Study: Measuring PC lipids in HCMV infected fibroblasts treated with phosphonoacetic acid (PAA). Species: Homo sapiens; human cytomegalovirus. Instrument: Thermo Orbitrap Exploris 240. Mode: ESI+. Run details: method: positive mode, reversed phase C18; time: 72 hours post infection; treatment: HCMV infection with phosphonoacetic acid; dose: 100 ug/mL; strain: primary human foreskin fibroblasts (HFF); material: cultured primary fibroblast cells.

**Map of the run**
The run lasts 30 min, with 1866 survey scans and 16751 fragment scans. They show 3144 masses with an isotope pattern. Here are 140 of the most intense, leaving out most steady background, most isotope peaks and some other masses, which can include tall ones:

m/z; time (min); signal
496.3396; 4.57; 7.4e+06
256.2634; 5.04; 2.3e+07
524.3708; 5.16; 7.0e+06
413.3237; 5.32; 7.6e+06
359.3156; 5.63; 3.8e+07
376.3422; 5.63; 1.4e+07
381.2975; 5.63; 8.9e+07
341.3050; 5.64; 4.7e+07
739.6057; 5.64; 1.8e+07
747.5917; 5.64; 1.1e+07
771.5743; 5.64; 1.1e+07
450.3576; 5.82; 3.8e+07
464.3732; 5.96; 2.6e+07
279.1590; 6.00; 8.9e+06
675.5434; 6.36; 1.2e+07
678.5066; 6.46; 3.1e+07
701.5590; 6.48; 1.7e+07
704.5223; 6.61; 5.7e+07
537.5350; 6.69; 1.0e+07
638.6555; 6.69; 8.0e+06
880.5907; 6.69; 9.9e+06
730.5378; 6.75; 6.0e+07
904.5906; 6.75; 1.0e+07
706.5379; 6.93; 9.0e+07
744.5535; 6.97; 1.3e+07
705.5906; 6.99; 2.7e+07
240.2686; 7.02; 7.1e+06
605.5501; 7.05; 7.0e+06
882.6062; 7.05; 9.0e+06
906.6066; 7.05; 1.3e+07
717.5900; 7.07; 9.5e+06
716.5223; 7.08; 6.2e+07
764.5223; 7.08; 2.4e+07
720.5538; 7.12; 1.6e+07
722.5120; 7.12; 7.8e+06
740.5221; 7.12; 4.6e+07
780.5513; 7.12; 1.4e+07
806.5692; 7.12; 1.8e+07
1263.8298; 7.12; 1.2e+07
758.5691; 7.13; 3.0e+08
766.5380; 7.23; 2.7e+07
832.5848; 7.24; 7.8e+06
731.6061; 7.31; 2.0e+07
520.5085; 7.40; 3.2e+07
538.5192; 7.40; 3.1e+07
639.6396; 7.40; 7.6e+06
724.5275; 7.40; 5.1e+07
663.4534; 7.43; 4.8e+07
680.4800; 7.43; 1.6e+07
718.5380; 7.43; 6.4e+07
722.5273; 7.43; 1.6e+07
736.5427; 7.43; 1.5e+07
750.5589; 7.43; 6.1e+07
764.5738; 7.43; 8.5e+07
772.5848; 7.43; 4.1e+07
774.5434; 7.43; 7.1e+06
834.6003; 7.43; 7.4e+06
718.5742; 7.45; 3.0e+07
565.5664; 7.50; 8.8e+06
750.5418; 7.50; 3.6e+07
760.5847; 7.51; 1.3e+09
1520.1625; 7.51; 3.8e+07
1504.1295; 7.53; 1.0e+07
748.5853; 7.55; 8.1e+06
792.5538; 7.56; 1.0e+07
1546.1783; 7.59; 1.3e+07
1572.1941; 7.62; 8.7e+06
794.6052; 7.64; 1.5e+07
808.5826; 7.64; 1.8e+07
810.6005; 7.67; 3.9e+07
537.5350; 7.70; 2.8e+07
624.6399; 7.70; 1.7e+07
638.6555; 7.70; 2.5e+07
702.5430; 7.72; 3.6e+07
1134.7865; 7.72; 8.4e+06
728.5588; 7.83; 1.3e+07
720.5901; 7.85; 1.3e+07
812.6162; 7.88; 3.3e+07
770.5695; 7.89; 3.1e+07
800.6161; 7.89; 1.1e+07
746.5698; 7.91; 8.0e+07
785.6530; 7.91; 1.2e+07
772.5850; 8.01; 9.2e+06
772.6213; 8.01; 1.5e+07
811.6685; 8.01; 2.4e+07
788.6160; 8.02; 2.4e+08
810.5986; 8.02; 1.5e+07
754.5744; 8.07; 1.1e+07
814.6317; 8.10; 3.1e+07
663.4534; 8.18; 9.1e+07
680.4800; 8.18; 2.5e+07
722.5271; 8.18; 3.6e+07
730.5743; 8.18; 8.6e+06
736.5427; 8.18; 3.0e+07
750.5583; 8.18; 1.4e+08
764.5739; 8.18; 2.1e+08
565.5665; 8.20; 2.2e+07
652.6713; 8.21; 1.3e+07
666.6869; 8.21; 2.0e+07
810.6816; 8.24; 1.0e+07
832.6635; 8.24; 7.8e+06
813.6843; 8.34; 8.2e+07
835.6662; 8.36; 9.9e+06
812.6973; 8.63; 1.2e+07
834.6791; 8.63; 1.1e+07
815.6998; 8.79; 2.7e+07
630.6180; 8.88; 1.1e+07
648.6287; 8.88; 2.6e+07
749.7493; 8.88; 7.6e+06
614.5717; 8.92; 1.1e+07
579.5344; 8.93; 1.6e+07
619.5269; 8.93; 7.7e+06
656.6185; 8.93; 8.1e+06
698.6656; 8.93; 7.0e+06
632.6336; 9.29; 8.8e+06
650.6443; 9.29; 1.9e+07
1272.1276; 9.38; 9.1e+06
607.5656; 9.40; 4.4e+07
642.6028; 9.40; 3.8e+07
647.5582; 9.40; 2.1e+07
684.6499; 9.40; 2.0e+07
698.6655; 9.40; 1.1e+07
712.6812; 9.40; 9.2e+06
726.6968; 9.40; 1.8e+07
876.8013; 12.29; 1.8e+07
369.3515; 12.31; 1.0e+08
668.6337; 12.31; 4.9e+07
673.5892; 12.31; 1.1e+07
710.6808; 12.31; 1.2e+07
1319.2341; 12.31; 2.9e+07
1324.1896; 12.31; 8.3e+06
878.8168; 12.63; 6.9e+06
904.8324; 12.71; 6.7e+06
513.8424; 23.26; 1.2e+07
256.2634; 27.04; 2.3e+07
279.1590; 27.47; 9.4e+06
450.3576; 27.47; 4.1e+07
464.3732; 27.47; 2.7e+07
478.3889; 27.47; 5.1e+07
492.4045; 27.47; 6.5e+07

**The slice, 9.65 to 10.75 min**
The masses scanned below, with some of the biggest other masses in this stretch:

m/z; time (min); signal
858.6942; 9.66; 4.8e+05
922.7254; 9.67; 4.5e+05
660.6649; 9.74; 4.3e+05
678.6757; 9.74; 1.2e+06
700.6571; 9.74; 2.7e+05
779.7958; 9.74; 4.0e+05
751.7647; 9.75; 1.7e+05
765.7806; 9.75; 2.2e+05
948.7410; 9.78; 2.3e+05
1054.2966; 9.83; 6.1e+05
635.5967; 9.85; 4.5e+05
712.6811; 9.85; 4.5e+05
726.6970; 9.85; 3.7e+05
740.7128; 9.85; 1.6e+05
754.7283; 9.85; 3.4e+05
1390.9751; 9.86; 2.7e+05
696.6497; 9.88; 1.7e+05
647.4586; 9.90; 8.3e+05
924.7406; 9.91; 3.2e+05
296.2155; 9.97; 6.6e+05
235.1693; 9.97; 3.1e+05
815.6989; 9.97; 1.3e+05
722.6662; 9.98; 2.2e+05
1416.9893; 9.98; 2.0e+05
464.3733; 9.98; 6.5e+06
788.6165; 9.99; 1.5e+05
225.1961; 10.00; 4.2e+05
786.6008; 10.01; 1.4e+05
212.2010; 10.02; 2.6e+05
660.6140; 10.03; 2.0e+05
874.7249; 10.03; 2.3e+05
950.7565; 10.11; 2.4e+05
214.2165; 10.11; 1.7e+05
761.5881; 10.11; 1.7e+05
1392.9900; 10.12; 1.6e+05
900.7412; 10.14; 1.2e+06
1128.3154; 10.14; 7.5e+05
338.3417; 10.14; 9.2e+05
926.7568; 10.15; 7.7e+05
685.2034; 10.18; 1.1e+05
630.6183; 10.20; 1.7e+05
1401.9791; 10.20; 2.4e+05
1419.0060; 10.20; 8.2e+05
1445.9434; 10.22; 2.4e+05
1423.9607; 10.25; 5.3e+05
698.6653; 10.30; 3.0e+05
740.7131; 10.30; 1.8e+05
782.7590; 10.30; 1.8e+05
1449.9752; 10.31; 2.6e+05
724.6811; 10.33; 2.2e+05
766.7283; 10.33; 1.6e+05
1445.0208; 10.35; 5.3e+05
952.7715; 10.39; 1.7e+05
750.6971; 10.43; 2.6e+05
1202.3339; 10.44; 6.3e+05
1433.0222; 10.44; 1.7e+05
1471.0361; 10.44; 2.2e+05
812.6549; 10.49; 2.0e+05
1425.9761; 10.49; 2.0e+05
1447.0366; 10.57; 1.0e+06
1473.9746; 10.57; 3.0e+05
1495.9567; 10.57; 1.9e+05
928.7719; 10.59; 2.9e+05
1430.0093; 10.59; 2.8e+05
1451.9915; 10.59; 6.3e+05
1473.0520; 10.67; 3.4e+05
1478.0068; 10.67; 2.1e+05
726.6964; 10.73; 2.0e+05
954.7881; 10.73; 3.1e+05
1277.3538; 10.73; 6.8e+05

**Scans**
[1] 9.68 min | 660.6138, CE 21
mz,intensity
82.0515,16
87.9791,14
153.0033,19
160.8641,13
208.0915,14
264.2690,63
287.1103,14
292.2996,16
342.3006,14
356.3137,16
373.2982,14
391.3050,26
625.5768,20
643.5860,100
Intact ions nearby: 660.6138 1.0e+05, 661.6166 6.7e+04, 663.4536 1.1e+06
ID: Reads as inorganic or metal-containing ion. This scan alone may not settle the call. Estimated probability 0.78.

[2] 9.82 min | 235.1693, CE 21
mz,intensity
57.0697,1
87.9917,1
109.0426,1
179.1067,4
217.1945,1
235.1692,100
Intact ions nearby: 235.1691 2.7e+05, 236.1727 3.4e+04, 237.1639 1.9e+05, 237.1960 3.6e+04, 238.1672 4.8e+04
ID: C15H23O2+; most likely C15H22O2 as [M+H]+. No structure assigned. Estimated probability 0.78.
Ranked candidates for C15H22O2 [M+H]+:
3,5-Ditert-butyl-4-hydroxybenzaldehyde, CC(C)(C)c1cc(C=O)cc(C(C)(C)C)c1O (0.36)
not listed (0.64)
Peak assignments:
57.0697 C4H9+ (C11H14O2 lost)
179.1067 C11H15O2+ (C4H8 lost)
235.1692 C15H23O2+ precursor

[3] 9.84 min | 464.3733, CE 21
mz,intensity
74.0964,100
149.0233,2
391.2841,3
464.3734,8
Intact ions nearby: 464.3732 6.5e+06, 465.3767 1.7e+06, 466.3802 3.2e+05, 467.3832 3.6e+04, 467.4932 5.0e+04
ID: Ion formula probably C28H50NO4+. Estimated probability 0.78.
Peak assignments:
74.0964 C4H12N+
464.3734 C28H50NO4+ precursor

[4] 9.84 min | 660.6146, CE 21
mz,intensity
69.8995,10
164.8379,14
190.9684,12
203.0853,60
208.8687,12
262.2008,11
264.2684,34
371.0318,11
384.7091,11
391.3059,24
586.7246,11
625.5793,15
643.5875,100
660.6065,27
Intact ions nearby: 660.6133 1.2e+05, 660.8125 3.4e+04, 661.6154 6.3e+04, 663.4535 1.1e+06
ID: Reads as inorganic or metal-containing ion. This scan alone may not settle the call. Estimated probability 0.78.

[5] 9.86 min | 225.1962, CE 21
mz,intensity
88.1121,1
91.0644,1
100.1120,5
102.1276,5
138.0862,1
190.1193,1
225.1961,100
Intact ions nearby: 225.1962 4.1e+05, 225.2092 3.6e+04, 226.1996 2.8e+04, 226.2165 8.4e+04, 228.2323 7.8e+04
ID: Dicyclohexylurea, O=C(NC1CCCCC1)NC1CCCCC1; C13H24N2O, [M+H]+. No standard was run. Estimated probability 0.91. Likely class: Organic carbonic acids and derivatives.
Ranked candidates for C13H24N2O [M+H]+:
Dicyclohexylurea, O=C(NC1CCCCC1)NC1CCCCC1 (0.91)
not listed (0.09)
Peak assignments:
88.1121 C5H14N+ (C8H11NO lost)
100.1120 C6H14N+ (C7H11NO lost)
102.1276 C6H16N+ (C7H9NO lost)
225.1961 C13H25N2O+ precursor

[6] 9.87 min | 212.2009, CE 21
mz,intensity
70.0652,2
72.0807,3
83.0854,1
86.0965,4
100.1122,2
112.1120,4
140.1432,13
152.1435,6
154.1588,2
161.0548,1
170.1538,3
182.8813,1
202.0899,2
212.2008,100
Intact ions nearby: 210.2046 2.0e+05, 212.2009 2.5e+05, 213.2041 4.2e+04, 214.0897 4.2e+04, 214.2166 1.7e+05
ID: Ion formula C13H26NO+; adduct and structure open. Estimated probability 0.99.
Peak assignments:
70.0652 C4H8N+ (C9H18O lost)
72.0807 C4H10N+ (C9H16O lost)
83.0854 C6H11+ (C7H15NO lost)
86.0965 C5H12N+ (C8H14O lost)
100.1122 C6H14N+ (C7H12O lost)
112.1120 C7H14N+ (C6H12O lost)
140.1432 C9H18N+ (C4H8O lost)
152.1435 C10H18N+ (C3H8O lost)
154.1588 C10H20N+ (C3H6O lost)
170.1538 C10H20NO+ (C3H6 lost)
212.2008 C13H26NO+ precursor

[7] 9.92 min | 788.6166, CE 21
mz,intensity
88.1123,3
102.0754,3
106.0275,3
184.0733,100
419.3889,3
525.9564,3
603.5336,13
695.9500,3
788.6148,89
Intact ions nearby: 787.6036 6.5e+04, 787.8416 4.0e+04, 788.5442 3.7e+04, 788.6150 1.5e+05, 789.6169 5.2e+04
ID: Level 3: PC 36:1 | C44H86NO8P | [M+H]+.
Peak assignments:
184.0733 C5H15NO4P+
603.5336 C39H71O4+
788.6148 C44H87NO8P+ precursor

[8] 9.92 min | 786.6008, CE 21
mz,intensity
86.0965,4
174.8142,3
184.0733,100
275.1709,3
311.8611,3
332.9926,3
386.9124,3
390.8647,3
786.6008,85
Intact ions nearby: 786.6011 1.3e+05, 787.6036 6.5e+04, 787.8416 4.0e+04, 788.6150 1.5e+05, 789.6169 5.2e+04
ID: Lipid: PC 36:2 (C44H84NO8P, [M+H]+).
Peak assignments:
184.0733 C5H15NO4P+
786.6008 C44H85NO8P+ precursor

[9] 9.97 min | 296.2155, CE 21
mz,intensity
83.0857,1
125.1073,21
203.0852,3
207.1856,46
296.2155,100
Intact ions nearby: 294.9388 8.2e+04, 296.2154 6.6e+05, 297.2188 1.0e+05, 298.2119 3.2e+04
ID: Formula only (level 4): C16H29N3S, [M+H]+.
Peak assignments:
125.1073 C7H13N2+ (C9H17NS lost)
207.1856 C13H23N2+ (C3H7NS lost)
296.2155 C16H30N3S+ precursor

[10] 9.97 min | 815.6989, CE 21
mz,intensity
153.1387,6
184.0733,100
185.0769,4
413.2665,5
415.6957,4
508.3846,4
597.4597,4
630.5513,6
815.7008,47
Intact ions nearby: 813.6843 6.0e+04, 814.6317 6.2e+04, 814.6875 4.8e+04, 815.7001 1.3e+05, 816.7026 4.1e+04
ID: Level 3: SM 42:1;O2 | C47H95N2O6P | [M+H]+.
Peak assignments:
153.1387 C9H17N2+
184.0733 C5H15NO4P+
815.7008 C47H96N2O6P+ precursor

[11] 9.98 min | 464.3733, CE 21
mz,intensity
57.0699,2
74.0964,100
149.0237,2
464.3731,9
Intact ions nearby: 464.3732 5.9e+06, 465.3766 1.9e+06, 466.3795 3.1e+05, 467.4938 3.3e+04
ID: Ion formula probably C28H50NO4+. Estimated probability 0.78.
Peak assignments:
74.0964 C4H12N+
464.3731 C28H50NO4+ precursor

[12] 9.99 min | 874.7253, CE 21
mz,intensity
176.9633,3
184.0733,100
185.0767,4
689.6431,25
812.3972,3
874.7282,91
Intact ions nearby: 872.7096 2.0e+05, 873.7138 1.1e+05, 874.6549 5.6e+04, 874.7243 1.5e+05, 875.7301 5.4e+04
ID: Fragments are those of a phosphatidylcholine. Mass fits PC 42:0, C50H100NO8P, as [M+H]+.
Peak assignments:
184.0733 C5H15NO4P+
689.6431 C45H85O4+
874.7282 C50H101NO8P+ precursor

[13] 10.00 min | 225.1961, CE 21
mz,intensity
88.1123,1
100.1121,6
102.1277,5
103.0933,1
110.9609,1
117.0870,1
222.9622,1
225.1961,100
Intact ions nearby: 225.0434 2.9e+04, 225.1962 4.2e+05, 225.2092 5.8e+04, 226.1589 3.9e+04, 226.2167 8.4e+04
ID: Dicyclohexylurea, O=C(NC1CCCCC1)NC1CCCCC1; C13H24N2O, [M+H]+. No standard was run. Estimated probability 0.91. Likely class: Organic carbonic acids and derivatives.
Ranked candidates for C13H24N2O [M+H]+:
Dicyclohexylurea, O=C(NC1CCCCC1)NC1CCCCC1 (0.91)
not listed (0.09)
Peak assignments:
88.1123 C5H14N+ (C8H11NO lost)
100.1121 C6H14N+ (C7H11NO lost)
102.1277 C6H16N+ (C7H9NO lost)
225.1961 C13H25N2O+ precursor

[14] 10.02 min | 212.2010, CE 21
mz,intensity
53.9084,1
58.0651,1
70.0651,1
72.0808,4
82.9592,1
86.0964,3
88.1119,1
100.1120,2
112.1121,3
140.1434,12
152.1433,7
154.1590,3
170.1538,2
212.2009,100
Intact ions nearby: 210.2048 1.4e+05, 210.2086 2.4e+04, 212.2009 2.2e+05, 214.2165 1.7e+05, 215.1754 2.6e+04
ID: Ion formula C13H26NO+; adduct and structure open. Estimated probability 0.99.
Peak assignments:
58.0651 C3H8N+ (C10H18O lost)
70.0651 C4H8N+ (C9H18O lost)
72.0808 C4H10N+ (C9H16O lost)
86.0964 C5H12N+ (C8H14O lost)
88.1119 C5H14N+ (C8H12O lost)
100.1120 C6H14N+ (C7H12O lost)
112.1121 C7H14N+ (C6H12O lost)
140.1434 C9H18N+ (C4H8O lost)
152.1433 C10H18N+ (C3H8O lost)
154.1590 C10H20N+ (C3H6O lost)
170.1538 C10H20NO+ (C3H6 lost)
212.2009 C13H26NO+ precursor

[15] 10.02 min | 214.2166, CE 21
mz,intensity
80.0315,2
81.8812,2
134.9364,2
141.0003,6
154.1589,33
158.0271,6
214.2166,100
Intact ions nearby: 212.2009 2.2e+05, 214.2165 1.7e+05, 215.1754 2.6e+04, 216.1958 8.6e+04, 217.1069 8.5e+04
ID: C13H28NO+; most likely C13H27NO as [M+H]+. No structure assigned. Estimated probability 0.93.
Peak assignments:
154.1589 C10H20N+ (C3H8O lost)
214.2166 C13H28NO+ precursor

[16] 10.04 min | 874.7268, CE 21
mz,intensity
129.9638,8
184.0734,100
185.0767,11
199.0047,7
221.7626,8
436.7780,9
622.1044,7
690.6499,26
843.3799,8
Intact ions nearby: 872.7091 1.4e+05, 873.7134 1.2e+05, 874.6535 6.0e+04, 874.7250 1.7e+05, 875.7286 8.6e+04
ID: Level 3: PC 42:0 | C50H100NO8P | [M+H]+.
Peak assignments:
184.0734 C5H15NO4P+

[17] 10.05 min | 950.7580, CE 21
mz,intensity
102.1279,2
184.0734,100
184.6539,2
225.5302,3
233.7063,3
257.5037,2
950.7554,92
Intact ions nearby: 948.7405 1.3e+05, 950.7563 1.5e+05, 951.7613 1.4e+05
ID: Tentatively the lipid PC 48:4 (C56H104NO8P, [M+H]+). This scan alone may not settle the call. Estimated probability 0.70.
Peak assignments:
184.0734 C5H15NO4P+
950.7554 C56H105NO8P+ precursor

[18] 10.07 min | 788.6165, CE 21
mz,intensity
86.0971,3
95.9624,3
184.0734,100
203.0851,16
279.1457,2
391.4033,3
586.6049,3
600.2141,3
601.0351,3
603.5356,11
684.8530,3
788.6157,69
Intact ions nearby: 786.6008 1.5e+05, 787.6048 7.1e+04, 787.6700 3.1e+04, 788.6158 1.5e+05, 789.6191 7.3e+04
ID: phosphatidylcholine; PC 36:1; C44H86NO8P; [M+H]+.
Peak assignments:
184.0734 C5H15NO4P+
203.0851 C16H11+
603.5356 C39H71O4+
788.6157 C44H87NO8P+ precursor

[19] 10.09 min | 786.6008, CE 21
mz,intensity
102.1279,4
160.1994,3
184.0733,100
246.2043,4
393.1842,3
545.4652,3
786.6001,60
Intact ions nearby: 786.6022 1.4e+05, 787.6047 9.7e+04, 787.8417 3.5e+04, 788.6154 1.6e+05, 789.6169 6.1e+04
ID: phosphatidylcholine; PC 36:2; C44H84NO8P; [M+H]+.
Peak assignments:
184.0733 C5H15NO4P+
786.6001 C44H85NO8P+ precursor

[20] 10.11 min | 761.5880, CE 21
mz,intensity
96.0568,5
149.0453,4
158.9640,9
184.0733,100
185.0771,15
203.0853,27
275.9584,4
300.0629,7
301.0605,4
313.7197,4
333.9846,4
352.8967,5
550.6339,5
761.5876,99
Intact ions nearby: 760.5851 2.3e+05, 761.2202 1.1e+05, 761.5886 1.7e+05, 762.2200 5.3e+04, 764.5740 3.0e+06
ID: Lipid PC 34:1 (C42H82NO8P, [M+H]+); chains and positions are not fixed. What was isolated is the M+1 isotope of that ion. Estimated probability 0.90.

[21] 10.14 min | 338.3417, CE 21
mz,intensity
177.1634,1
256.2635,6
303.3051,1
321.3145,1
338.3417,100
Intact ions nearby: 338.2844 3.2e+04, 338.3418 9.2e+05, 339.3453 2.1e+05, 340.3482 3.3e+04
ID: Ion formula C22H44NO+; adduct and structure open. Estimated probability 0.96.
Ranked candidates for C22H43NO [M+H]+:
N-cyclohexylhexadecanamide, CCCCCCCCCCCCCCCC(=O)NC1CCCCC1 (0.12)
not listed (0.88)
Peak assignments:
177.1634 C13H21+
256.2635 C16H34NO+ (C6H10 lost)
303.3051 C22H39+ (H2O + NH3 lost)
321.3145 C22H41O+ (NH3 lost)
338.3417 C22H44NO+ precursor

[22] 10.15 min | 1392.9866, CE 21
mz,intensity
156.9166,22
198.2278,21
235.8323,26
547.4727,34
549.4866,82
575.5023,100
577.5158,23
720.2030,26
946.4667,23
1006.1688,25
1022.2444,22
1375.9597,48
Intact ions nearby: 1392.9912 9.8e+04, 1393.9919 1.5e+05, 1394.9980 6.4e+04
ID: Ion formula probably C75H144NO17P2+. This scan alone may not settle the call. Some main peaks are unassigned, so the spectrum may be mixed.

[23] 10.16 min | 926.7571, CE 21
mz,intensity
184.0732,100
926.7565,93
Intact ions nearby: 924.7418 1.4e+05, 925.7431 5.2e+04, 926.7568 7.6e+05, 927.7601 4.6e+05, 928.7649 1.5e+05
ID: C54H105NO8P+; most likely C54H104NO8P as [M+H]+. No structure assigned. Estimated probability 0.72. Likely class: Glycerophospholipids.
Peak assignments:
184.0732 C5H15NO4P+
926.7565 C54H105NO8P+ precursor

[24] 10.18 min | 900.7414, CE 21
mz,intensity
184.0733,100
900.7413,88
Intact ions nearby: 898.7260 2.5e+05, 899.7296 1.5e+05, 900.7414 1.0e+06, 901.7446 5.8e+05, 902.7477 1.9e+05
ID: Lipid PC 44:1 (C52H102NO8P, [M+H]+); chains and positions are not fixed. Estimated probability 0.93.
Peak assignments:
184.0733 C5H15NO4P+
900.7413 C52H103NO8P+ precursor

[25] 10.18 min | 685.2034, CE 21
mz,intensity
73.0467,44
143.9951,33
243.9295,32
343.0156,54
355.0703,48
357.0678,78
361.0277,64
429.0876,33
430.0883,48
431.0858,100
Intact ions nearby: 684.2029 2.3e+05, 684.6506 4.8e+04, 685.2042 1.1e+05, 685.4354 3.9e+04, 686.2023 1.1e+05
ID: Reads as siloxane background ion. This scan alone may not settle the call. Estimated probability 0.93.

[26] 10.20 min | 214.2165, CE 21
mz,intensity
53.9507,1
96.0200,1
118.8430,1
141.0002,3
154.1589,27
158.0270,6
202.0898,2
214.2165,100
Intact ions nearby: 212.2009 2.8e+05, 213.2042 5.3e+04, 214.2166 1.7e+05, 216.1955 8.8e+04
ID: Ion formula probably C13H28NO+. This spectrum alone may not be enough to confirm it. Estimated probability 0.84.
Peak assignments:
154.1589 C10H20N+ (C3H8O lost)
214.2165 C13H28NO+ precursor

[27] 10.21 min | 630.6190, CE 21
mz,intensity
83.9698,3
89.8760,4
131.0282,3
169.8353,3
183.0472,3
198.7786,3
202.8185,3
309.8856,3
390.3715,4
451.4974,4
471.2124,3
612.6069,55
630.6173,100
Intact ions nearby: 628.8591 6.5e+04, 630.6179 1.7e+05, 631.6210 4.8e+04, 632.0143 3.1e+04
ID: Ion formula C42H80NO2+; adduct and structure open. This scan alone may not settle the call. Estimated probability 0.97.
Peak assignments:
612.6069 C42H78NO+ (H2O lost)
630.6173 C42H80NO2+ precursor

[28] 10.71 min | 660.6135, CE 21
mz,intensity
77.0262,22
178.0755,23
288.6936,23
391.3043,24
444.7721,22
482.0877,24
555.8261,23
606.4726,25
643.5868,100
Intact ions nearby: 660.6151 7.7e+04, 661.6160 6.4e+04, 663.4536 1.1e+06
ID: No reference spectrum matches. Ranked ion formulas (unconfirmed): C39H82NO6+ 0.81. Top candidate: [M+NH4]+ of C39H78O6. Assuming C39H82NO6+: assigned ions: 643.5868 C39H79O6+, 391.3043 C21H43O6+. Mass differences fit NH3 to 643.5868.

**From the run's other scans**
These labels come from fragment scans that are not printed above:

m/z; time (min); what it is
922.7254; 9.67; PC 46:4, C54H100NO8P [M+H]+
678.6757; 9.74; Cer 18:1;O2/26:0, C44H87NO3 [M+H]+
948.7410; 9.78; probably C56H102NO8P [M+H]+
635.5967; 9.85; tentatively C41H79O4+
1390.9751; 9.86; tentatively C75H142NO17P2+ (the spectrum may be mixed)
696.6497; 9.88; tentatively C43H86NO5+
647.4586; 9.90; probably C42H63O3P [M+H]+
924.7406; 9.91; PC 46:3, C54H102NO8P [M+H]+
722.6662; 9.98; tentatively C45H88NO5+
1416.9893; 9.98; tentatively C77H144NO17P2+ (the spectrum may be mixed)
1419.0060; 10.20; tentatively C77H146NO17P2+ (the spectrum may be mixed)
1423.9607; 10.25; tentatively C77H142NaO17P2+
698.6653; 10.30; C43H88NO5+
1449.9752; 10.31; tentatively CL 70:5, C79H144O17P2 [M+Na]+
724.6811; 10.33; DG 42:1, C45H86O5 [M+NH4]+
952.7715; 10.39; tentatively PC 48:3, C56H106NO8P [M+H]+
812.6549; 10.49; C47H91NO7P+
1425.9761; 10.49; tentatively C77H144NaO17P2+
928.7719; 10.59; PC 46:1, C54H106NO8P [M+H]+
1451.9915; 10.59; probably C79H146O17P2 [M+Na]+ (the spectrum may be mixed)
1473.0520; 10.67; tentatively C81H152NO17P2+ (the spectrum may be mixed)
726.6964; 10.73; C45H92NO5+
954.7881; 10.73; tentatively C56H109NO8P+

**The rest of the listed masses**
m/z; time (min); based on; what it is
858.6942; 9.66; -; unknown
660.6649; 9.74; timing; probably [M+H-H2O]+ of the molecule that gives 678.6757 (Cer 18:1;O2/26:0)
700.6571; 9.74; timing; probably [M+Na]+ of the molecule that gives 678.6757 (Cer 18:1;O2/26:0)
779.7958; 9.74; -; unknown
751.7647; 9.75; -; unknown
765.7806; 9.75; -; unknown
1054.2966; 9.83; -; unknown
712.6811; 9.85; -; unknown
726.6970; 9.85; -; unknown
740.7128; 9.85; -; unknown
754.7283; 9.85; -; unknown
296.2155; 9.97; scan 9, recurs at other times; probably C16H29N3S [M+H]+ (perhaps background, or a peak's tail)
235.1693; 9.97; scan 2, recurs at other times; probably C15H22O2 [M+H]+ (perhaps background, or a peak's tail)
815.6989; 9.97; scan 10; SM 42:1;O2, C47H95N2O6P [M+H]+
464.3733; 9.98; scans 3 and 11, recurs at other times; tentatively C28H50NO4+ (perhaps background, or a peak's tail)
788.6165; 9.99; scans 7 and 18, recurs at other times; PC 36:1, C44H86NO8P [M+H]+ (perhaps background, or a peak's tail)
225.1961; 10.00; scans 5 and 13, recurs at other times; Dicyclohexylurea, C13H24N2O [M+H]+, usually a lab contaminant (perhaps background, or a peak's tail)
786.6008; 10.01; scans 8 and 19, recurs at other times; PC 36:2, C44H84NO8P [M+H]+ (perhaps background, or a peak's tail)
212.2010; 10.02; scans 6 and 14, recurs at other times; C13H26NO+ (perhaps background, or a peak's tail)
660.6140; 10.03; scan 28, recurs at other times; unknown (perhaps background, or a peak's tail)
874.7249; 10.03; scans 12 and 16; PC 42:0, C50H100NO8P [M+H]+
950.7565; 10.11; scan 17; tentatively PC 48:4, C56H104NO8P [M+H]+
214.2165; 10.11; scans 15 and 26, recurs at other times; probably C13H27NO [M+H]+ (perhaps background, or a peak's tail)
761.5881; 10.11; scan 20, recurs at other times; perhaps an isotope peak of C42H83NO8P+ (perhaps background, or a peak's tail)
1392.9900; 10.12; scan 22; tentatively C75H144NO17P2+ (the spectrum may be mixed)
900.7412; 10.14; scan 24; PC 44:1, C52H102NO8P [M+H]+
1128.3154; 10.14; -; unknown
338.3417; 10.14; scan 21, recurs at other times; C22H44NO+ (perhaps background, or a peak's tail)
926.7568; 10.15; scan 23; probably C54H104NO8P [M+H]+
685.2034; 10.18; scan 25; probably a siloxane background ion
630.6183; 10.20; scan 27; probably C42H80NO2+
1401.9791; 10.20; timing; probably [M+H]+ of the molecule that gives 1419.0060 (tentatively C77H142O17P2)
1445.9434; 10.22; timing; probably [M+2Na-H]+ of the molecule that gives 1419.0060 (tentatively C77H142O17P2)
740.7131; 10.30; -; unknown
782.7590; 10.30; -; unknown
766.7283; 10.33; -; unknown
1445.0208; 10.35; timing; probably [M+NH4]+ of the molecule that gives 1449.9752 (tentatively CL 70:5)
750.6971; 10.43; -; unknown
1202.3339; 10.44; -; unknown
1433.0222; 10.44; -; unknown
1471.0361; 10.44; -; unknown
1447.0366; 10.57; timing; probably [M+NH4]+ of the molecule that gives 1451.9915 (C79H146O17P2)
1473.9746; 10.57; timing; probably [M+2Na-H]+ of the molecule that gives 1451.9915 (C79H146O17P2)
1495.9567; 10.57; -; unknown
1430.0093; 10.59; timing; probably [M+H]+ of the molecule that gives 1451.9915 (C79H146O17P2)
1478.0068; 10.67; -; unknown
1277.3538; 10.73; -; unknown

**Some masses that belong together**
- At 9.74 min, 3 masses probably come from one molecule, Cer 18:1;O2/26:0 (C44H87NO3): 678.6757 [M+H]+, 700.6571 [M+Na]+ and 660.6649 [M+H-H2O]+.
- At 10.20 min, 3 masses probably come from one molecule, C77H142O17P2: 1419.0060 [M+NH4]+, 1401.9791 [M+H]+ and 1445.9434 [M+2Na-H]+.
- At 10.31 min, 2 masses probably come from one molecule, tentatively CL 70:5 (C79H144O17P2): 1449.9752 [M+Na]+ and 1445.0208 [M+NH4]+.
- At 10.59 min, 4 masses probably come from one molecule, C79H146O17P2: 1451.9915 [M+Na]+, 1430.0093 [M+H]+, 1447.0366 [M+NH4]+ and 1473.9746 [M+2Na-H]+.